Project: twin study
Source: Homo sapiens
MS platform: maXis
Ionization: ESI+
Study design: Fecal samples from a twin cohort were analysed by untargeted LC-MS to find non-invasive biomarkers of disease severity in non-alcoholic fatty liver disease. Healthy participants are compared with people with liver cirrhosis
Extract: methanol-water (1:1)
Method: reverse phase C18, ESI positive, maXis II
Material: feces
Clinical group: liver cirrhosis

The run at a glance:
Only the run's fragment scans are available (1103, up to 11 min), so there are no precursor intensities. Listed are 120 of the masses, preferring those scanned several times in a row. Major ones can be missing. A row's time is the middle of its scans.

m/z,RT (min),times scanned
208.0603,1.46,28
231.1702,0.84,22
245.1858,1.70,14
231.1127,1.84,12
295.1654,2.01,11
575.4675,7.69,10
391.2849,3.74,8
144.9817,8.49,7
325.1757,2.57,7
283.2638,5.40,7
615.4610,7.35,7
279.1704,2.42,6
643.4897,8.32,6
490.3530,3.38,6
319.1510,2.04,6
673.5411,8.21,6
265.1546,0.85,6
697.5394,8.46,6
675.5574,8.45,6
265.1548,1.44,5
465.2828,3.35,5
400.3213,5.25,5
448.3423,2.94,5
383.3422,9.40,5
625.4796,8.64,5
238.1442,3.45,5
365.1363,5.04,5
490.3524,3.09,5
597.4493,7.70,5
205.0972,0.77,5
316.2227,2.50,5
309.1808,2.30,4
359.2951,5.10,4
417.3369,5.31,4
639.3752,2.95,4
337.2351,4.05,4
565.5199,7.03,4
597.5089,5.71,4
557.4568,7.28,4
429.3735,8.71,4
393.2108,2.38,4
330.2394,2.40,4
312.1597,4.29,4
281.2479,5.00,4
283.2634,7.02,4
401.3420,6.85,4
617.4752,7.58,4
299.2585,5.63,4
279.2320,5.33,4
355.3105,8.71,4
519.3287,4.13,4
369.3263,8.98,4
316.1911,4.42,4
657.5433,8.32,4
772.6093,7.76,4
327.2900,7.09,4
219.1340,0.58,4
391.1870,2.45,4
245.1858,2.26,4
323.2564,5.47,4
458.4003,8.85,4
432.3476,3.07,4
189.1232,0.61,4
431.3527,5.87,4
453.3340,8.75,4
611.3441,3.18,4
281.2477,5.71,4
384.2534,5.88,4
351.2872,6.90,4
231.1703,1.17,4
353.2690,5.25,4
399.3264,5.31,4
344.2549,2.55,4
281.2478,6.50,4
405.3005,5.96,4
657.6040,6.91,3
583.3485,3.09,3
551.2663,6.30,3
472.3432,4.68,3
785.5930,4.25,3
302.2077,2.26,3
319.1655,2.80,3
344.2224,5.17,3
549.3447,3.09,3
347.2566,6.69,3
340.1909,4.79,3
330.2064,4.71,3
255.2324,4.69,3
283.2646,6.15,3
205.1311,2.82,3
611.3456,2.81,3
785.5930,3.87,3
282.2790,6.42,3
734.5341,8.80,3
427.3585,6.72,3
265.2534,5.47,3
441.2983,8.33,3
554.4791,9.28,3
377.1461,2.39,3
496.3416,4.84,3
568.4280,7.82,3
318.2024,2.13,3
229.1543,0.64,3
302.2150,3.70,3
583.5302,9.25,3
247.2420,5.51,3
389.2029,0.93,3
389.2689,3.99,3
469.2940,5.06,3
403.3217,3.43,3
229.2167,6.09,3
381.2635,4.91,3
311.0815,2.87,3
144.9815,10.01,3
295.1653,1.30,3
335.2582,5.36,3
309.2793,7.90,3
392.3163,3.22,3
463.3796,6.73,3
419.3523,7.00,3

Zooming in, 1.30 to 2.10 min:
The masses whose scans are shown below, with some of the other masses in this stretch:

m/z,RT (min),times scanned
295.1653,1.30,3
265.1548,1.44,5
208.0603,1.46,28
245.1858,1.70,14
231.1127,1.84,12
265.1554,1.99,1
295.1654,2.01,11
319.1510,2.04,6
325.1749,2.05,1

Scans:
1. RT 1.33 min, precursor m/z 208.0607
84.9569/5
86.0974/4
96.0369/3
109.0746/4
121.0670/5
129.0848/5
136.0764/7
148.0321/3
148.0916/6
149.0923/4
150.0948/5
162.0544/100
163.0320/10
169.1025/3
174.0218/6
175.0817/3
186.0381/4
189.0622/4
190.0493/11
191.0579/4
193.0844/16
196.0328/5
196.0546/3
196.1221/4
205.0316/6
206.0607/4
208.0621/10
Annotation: Ion C10H10NO4+, likely [M+H]+ of C10H9NO4; structure open.
Peaks: m/z 162.0544 C9H8NO2+ (CH2O2 lost) | m/z 190.0493 C10H8NO3+ (H2O lost) | m/z 208.0621 C10H10NO4+ (precursor)

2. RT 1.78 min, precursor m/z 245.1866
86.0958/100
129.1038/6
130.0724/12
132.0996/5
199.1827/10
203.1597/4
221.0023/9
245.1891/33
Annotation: [M+H]+ of C12H24N2O3; a weak lead is Leucylleucine, CC(C)CC(N)C(=O)NC(CC(C)C)C(=O)O or something close to it. Class: Carboxylic acids and derivatives.
Peaks: m/z 86.0958 C5H12N+

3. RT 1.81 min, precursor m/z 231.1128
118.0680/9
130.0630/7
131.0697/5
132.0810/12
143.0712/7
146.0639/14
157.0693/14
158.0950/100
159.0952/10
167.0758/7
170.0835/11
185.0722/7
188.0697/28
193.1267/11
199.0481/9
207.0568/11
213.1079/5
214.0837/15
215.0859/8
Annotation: Composition C13H15N2O2+; not identified further. A better scan would help confirm this.

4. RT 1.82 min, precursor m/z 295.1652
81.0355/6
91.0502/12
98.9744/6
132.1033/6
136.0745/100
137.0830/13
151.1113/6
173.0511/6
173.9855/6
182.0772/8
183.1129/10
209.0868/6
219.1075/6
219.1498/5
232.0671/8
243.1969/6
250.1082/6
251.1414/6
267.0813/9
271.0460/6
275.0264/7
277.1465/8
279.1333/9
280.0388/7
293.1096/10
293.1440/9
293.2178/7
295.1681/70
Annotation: Formula candidates: C15H23N2O4+, score 0.19. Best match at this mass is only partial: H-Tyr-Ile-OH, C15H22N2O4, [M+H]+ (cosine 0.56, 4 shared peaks).

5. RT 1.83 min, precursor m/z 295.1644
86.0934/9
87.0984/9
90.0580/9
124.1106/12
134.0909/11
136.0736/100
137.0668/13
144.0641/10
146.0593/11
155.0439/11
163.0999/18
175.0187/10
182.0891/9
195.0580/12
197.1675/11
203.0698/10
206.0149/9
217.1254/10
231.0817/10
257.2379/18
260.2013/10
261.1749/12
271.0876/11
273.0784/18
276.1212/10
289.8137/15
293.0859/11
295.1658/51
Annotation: Composition C15H23N2O4+; not identified further. A better scan would help confirm this.

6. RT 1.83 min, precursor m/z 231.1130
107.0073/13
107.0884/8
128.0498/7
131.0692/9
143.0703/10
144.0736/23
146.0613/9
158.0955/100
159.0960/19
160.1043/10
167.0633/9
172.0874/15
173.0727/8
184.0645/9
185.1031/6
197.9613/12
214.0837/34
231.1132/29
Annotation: Composition C13H15N2O2+; not identified further.

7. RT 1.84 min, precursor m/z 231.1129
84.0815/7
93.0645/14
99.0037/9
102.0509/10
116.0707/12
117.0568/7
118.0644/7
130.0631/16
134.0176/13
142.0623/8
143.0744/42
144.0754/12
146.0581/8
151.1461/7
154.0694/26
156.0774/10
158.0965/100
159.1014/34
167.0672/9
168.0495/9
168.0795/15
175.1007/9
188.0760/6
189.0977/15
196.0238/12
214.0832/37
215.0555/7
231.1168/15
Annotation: Likely Tetrahydroharman-3-carboxylic acid, CC1NC(C(=O)O)Cc2c1[nH]c1ccccc21 or a close isomer (C13H14N2O2, [M+H]+).

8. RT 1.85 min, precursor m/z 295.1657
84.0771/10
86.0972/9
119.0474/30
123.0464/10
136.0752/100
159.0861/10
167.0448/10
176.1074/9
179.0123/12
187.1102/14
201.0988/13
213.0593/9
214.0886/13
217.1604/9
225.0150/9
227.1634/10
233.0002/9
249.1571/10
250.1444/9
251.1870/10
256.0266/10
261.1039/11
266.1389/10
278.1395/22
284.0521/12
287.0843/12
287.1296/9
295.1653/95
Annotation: Ion C15H23N2O4+, likely [M+H]+ of C15H22N2O4; structure open. Class: Carboxylic acids and derivatives.
Structure candidates for C15H22N2O4 [M+H]+, most likely first: CCCCC(NC(=O)C(N)Cc1ccc(O)cc1)C(=O)O, p=5% | H-Tyr-Leu-OH, CC(C)CC(NC(=O)C(N)Cc1ccc(O)cc1)C(=O)O, p=3% | H-Tyr-Ile-OH, CCC(C)C(NC(=O)C(N)Cc1ccc(O)cc1)C(=O)O, p=3% | other, p=89%
Peaks: m/z 86.0972 C5H12N+ | m/z 136.0752 C8H10NO+ | m/z 167.0448 C7H7N2O3+ | m/z 176.1074 C11H14NO+ | m/z 187.1102 C13H15O+ | m/z 227.1634 C13H23O3+ (C2N2O lost) | m/z 250.1444 C14H20NO3+ (CH3NO lost) | m/z 266.1389 C14H20NO4+ (CH3N lost) | m/z 278.1395 C15H20NO4+ (NH3 lost) | m/z 295.1653 C15H23N2O4+ (precursor)

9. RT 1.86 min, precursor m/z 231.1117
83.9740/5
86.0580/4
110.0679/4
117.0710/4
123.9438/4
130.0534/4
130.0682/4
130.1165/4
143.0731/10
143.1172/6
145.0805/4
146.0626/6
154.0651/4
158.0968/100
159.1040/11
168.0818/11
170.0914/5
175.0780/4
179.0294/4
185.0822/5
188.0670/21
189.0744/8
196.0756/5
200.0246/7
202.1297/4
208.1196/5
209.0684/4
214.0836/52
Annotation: Likely Tetrahydroharman-3-carboxylic acid, CC1NC(C(=O)O)Cc2c1[nH]c1ccccc21 (C13H14N2O2, [M+H]+). Class: Harmala alkaloids. A better scan would help confirm this.
Structure candidates for C13H14N2O2 [M+H]+, most likely first: Tetrahydroharman-3-carboxylic acid, CC1NC(C(=O)O)Cc2c1[nH]c1ccccc21, p=80% | other, p=20%
Peaks: m/z 158.0968 C11H12N+ (C2H3NO2 lost) | m/z 159.1040 C11H13N+• | m/z 196.0756 C13H10NO+ (H2O + NH3 lost)

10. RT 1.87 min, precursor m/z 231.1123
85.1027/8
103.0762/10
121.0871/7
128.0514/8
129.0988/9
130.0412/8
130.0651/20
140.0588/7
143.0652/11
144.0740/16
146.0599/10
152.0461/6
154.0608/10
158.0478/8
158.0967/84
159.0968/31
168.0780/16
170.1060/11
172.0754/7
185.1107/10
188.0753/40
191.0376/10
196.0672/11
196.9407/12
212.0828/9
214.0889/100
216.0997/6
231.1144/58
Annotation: By mass alone: 158.0967 C11H12N+, 130.0651 C9H8N+, 103.0762 C5H11O2+. Commonly read as 130.0651 (indole methylene), though other structures fit. No formula scored well. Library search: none.

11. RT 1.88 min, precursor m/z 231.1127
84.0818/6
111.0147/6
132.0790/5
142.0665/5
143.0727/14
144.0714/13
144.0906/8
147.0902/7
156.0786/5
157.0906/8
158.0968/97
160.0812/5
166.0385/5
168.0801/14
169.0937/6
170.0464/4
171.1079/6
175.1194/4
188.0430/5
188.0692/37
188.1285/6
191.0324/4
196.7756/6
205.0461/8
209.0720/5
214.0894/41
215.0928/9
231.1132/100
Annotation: Likely Tetrahydroharman-3-carboxylic acid, CC1NC(C(=O)O)Cc2c1[nH]c1ccccc21 (C13H14N2O2, [M+H]+). Class: Harmala alkaloids. A better scan would help confirm this.
Structure candidates for C13H14N2O2 [M+H]+, most likely first: Tetrahydroharman-3-carboxylic acid, CC1NC(C(=O)O)Cc2c1[nH]c1ccccc21, p=77% | other, p=23%
Peaks: m/z 143.0727 C10H9N+• | m/z 158.0968 C11H12N+ (C2H3NO2 lost) | m/z 168.0801 C12H10N+ (CH5NO2 lost) | m/z 188.0692 C11H10NO2+ (C2H5N lost) | m/z 231.1132 C13H15N2O2+ (precursor)

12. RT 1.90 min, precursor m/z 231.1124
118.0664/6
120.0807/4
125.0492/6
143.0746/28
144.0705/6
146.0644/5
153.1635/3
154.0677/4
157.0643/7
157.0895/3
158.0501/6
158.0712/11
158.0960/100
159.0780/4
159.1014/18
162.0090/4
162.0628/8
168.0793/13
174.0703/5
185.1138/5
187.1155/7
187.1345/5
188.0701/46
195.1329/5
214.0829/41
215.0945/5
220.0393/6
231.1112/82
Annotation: Likely Tetrahydroharman-3-carboxylic acid, CC1NC(C(=O)O)Cc2c1[nH]c1ccccc21 (C13H14N2O2, [M+H]+). Class: Harmala alkaloids. A better scan would help confirm this.
Structure candidates for C13H14N2O2 [M+H]+, most likely first: Tetrahydroharman-3-carboxylic acid, CC1NC(C(=O)O)Cc2c1[nH]c1ccccc21, p=77% | other, p=23%
Peaks: m/z 157.0643 C11H9O+ (C2H6N2O lost) | m/z 158.0712 C11H10O+• | m/z 158.0960 C11H12N+ (C2H3NO2 lost) | m/z 168.0793 C12H10N+ (CH5NO2 lost) | m/z 188.0701 C11H10NO2+ (C2H5N lost) | m/z 231.1112 C13H15N2O2+ (precursor)

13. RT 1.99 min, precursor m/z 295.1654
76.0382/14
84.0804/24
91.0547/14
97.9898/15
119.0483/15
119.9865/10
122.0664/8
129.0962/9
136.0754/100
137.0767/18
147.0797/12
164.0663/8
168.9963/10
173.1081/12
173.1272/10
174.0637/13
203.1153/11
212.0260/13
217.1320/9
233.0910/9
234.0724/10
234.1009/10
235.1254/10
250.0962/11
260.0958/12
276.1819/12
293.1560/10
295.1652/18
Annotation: Ion C15H23N2O4+, likely [M+H]+ of C15H22N2O4; structure open. Class: Carboxylic acids and derivatives.
Peaks: m/z 76.0382 C2H6NO2+ | m/z 84.0804 C5H10N+ | m/z 91.0547 C7H7+ | m/z 119.0483 C8H7O+ | m/z 136.0754 C8H10NO+ | m/z 147.0797 C10H11O+ | m/z 173.1272 C8H17N2O2+ | m/z 217.1320 C13H17N2O+ (C2H6O3 lost) | m/z 233.0910 C12H13N2O3+ | m/z 295.1652 C15H23N2O4+ (precursor)

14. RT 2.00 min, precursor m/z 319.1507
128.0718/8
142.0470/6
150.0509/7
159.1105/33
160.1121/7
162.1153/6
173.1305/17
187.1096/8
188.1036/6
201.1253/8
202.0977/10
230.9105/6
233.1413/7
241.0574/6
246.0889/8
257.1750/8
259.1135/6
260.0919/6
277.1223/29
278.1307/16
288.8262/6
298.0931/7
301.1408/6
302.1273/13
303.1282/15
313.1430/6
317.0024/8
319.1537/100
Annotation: Mass differences fit H2O to 301.1408, C5H8O4 to 187.1096. No formula scored well. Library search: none.

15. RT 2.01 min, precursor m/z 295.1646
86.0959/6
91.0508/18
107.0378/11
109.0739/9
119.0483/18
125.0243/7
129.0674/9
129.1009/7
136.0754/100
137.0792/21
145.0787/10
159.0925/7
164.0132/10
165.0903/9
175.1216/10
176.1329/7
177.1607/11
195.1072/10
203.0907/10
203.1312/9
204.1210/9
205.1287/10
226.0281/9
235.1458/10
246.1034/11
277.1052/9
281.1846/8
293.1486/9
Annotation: Ion C15H23N2O4+, likely [M+H]+ of C15H22N2O4; structure open. Class: Carboxylic acids and derivatives. A better scan would help confirm this.
Peaks: m/z 86.0959 C5H12N+ | m/z 91.0508 C2H7N2O2+ | m/z 119.0483 C8H7O+ | m/z 129.1009 C6H13N2O+ | m/z 136.0754 C8H10NO+ | m/z 165.0903 C10H13O2+ | m/z 175.1216 C11H15N2+

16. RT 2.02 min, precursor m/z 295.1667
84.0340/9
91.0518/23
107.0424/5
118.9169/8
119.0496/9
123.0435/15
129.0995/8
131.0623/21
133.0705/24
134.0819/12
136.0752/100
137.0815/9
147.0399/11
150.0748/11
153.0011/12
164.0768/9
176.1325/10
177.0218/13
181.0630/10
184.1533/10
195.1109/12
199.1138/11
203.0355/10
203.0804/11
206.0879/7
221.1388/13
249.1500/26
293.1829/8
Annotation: Composition C15H23N2O4+; not identified further. A better scan would help confirm this.

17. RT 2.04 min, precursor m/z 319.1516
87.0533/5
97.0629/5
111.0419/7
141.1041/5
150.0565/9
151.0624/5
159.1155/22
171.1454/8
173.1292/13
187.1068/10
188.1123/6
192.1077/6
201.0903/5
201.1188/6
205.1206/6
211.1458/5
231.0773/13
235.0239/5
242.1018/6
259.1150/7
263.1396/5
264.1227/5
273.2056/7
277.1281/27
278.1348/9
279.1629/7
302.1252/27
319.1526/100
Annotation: Ion formula probably C18H23O5+. This spectrum alone may not be enough to confirm it.

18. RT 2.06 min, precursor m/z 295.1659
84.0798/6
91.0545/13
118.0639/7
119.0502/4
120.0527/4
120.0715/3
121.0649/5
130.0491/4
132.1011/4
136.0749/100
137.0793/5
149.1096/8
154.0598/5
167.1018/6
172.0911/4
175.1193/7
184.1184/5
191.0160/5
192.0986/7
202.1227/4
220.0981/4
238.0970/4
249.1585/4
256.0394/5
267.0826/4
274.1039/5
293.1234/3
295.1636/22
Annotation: Likely H-Tyr-Leu-OH, CC(C)CC(NC(=O)C(N)Cc1ccc(O)cc1)C(=O)O or a close isomer (C15H22N2O4, [M+H]+). Class: Carboxylic acids and derivatives.
Structure candidates for C15H22N2O4 [M+H]+, most likely first: H-Tyr-Leu-OH, CC(C)CC(NC(=O)C(N)Cc1ccc(O)cc1)C(=O)O, p=37% | H-Tyr-Ile-OH, CCC(C)C(NC(=O)C(N)Cc1ccc(O)cc1)C(=O)O, p=9% | other, p=54%
Peaks: m/z 84.0798 C5H10N+ | m/z 91.0545 C7H7+ | m/z 118.0639 C8H8N+ | m/z 121.0649 C8H9O+ | m/z 136.0749 C8H10NO+ | m/z 167.1018 C5H15N2O4+ | m/z 249.1585 C14H21N2O2+ (CH2O2 lost) | m/z 295.1636 C15H23N2O4+ (precursor)

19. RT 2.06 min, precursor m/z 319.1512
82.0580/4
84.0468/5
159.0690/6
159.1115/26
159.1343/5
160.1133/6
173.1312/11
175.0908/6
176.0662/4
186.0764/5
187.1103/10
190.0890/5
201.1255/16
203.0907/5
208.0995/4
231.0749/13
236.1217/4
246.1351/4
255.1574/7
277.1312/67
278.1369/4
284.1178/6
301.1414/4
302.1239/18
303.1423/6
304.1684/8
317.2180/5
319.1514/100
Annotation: Mass differences fit NH3 to 302.1239, C5H8O4 to 187.1103. No formula scored well. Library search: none.

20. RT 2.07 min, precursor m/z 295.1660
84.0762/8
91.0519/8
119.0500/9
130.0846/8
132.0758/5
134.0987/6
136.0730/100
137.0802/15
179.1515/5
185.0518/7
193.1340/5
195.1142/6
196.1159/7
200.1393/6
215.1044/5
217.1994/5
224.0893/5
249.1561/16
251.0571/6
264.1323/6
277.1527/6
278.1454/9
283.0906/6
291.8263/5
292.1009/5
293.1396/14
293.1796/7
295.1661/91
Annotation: [M+H]+ of C15H22N2O4; a weak lead is H-Tyr-Leu-OH, CC(C)CC(NC(=O)C(N)Cc1ccc(O)cc1)C(=O)O or something close to it. Class: Carboxylic acids and derivatives.
Peaks: m/z 137.0802 C5H13O4+ | m/z 193.1340 C11H17N2O+ | m/z 277.1527 C15H21N2O3+ (H2O lost) | m/z 295.1661 C15H23N2O4+ (precursor)

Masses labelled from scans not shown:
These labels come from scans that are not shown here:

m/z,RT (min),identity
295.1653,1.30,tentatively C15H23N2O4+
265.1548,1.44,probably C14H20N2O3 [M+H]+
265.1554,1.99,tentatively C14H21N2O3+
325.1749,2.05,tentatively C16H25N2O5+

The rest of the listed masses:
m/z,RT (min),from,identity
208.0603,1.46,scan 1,probably C10H9NO4 [M+H]+
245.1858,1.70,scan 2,"tentatively Leucylleucine or an isomer, C12H24N2O3 [M+H]+"
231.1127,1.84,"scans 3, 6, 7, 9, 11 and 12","likely Tetrahydroharman-3-carboxylic acid or an isomer, C13H14N2O2 [M+H]+"
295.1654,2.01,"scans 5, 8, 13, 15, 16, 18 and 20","likely H-Tyr-Leu-OH or an isomer, C15H22N2O4 [M+H]+"
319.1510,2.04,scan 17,tentatively C18H23O5+